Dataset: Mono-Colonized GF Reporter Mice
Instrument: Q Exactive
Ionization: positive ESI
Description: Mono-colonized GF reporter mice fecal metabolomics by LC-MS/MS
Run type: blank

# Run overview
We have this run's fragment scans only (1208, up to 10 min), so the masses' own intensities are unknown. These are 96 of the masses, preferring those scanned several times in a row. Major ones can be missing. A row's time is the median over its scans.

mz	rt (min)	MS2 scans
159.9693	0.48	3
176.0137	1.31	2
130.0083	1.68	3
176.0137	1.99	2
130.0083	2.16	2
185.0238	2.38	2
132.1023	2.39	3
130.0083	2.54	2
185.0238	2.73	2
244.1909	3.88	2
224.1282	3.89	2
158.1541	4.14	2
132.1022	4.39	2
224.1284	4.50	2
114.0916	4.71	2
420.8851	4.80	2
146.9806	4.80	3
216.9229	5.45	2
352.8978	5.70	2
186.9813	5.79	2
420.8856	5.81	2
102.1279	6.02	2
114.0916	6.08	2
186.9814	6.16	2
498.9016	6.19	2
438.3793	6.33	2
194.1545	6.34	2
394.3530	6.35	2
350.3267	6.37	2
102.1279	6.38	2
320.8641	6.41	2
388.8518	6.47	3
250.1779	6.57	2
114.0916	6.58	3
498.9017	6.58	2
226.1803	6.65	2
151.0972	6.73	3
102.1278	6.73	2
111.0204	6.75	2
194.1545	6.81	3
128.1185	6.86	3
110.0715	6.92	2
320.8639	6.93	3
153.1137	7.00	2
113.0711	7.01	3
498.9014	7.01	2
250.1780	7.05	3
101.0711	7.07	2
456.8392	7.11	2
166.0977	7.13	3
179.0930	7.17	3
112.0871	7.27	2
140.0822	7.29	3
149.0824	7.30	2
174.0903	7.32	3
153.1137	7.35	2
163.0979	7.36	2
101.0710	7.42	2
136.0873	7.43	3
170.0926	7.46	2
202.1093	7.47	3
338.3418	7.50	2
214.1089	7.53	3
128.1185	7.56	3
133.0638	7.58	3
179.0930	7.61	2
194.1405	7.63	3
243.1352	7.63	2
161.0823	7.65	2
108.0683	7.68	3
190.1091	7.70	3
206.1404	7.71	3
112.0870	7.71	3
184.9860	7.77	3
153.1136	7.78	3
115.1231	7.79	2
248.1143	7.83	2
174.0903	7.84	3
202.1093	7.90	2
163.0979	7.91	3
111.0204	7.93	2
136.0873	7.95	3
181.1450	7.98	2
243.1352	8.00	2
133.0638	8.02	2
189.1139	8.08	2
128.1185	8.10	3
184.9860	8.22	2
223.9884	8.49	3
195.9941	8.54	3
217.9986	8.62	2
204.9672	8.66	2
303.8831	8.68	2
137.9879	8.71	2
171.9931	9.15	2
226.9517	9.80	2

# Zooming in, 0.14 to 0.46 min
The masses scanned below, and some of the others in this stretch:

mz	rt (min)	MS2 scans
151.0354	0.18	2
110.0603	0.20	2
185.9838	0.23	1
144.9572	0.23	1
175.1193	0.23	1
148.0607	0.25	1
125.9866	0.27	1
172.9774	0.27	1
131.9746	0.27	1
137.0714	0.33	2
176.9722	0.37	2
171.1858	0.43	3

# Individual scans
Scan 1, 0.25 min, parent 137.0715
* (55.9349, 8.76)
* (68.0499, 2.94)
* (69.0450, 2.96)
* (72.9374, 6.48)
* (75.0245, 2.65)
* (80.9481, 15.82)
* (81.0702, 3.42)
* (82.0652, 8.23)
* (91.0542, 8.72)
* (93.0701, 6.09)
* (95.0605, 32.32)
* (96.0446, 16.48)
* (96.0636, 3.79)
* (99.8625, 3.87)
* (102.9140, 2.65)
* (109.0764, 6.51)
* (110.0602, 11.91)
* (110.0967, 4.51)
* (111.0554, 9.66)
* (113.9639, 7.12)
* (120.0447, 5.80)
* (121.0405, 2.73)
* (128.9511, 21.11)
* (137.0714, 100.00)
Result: Ion formula probably C7H9N2O+. (p = 0.82).
Peak formulas, by exact mass: 137.0714 = precursor; 121.0405 = C6H5N2O+ (loss of CH4); 120.0447 = C7H6NO+ (loss of NH3); 111.0554 = C5H7N2O+ (loss of C2H2); 110.0602 = C6H8NO+ (loss of HCN); 109.0764 = C6H9N2+ (loss of CO); 96.0446 = C5H6NO+ (loss of C2H3N); 95.0605 = C5H7N2+ (loss of C2H2O); 82.0652 = C5H8N+ (loss of C2HNO); 81.0702 = C6H9+ (loss of CN2O); 69.0450 = C3H5N2+ (loss of C4H4O); 68.0499 = C4H6N+ (loss of C3H3NO)

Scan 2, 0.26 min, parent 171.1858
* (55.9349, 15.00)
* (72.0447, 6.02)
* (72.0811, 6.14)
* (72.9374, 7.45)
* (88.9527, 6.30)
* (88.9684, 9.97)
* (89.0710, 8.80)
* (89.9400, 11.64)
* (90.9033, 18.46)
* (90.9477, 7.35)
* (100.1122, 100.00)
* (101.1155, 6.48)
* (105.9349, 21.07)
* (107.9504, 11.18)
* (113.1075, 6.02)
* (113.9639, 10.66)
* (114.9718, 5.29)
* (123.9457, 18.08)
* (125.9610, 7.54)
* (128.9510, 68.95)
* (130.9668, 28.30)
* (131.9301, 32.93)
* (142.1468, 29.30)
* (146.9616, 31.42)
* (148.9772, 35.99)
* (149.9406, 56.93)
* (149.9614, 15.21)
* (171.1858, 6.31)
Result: Ion C10H23N2+, likely [M+H]+ of C10H22N2; structure open. Some main peaks are unassigned, so the spectrum may be mixed.

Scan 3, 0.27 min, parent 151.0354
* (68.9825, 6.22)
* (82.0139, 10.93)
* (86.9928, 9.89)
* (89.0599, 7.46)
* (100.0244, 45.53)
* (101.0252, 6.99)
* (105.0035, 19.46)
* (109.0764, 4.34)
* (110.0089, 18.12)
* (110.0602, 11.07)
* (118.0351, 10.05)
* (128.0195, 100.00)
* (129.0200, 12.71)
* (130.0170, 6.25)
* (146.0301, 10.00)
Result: Probably not a sample metabolite as such: magnesium adduct ion, MgC5H7N2O2+. (p = 0.79)

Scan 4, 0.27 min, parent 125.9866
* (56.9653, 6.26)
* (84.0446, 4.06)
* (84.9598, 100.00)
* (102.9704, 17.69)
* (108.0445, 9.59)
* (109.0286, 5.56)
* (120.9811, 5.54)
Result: Probably not a sample metabolite as such: calcium adduct ion, CaC3H4NO2+. (p = 0.65)

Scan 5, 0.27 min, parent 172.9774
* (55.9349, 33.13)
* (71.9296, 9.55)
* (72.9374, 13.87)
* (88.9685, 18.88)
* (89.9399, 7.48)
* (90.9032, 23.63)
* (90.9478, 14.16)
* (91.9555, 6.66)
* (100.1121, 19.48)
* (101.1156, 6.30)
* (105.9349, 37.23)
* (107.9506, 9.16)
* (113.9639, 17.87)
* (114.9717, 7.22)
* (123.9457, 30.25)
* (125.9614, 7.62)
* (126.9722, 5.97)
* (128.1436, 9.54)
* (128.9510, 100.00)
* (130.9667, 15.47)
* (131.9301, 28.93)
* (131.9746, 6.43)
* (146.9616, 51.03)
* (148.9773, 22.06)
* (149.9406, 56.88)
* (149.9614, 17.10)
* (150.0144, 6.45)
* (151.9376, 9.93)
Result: Reads as inorganic or metal-containing ion. (p = 0.80)

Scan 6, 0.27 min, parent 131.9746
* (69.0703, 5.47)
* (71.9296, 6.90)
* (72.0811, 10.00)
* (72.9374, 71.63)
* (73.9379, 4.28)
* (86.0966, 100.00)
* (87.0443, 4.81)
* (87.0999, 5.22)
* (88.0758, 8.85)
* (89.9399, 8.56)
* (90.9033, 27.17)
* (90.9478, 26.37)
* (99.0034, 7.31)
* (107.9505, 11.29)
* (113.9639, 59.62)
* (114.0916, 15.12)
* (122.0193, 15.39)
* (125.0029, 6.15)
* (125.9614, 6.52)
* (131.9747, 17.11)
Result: Probably not a sample metabolite as such: iron adduct ion, FeC2H6NO2+. (p = 0.97)

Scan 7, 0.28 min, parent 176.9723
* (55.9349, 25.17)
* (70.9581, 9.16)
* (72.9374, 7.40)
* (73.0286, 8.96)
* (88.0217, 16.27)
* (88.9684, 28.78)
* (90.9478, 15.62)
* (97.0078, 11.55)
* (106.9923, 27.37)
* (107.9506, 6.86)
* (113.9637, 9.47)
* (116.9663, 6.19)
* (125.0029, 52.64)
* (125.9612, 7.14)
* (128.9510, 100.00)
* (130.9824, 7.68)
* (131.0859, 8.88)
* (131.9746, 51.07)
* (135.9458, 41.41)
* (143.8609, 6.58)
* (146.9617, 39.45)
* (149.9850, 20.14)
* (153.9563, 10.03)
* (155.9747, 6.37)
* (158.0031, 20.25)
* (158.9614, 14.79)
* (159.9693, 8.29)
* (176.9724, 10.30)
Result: Reads as inorganic or metal-containing ion. (p = 0.80)

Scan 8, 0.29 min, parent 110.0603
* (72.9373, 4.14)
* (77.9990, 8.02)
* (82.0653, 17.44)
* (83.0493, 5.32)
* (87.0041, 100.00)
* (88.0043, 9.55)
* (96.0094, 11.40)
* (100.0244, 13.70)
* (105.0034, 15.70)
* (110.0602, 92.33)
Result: Ion formula probably C6H8NO+. A better scan would help confirm this. Some main peaks are unassigned, so the spectrum may be mixed.

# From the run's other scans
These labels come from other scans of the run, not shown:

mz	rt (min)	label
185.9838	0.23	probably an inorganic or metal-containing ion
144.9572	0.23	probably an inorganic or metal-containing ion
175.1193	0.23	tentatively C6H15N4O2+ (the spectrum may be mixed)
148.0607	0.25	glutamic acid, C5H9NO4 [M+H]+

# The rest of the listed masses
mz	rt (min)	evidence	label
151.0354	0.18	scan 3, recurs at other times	probably a magnesium adduct ion (perhaps background, or a peak's tail)
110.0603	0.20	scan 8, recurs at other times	tentatively C6H8NO+ (the spectrum may be mixed) (perhaps background, or a peak's tail)
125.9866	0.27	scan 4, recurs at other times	probably a calcium adduct ion (perhaps background, or a peak's tail)
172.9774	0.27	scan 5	probably an inorganic or metal-containing ion
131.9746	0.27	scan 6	probably an iron adduct ion
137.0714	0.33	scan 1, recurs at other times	tentatively C7H9N2O+ (perhaps background, or a peak's tail)
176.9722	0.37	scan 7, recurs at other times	probably an inorganic or metal-containing ion (perhaps background, or a peak's tail)
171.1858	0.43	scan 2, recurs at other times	probably C10H22N2 [M+H]+ (the spectrum may be mixed) (perhaps background, or a peak's tail)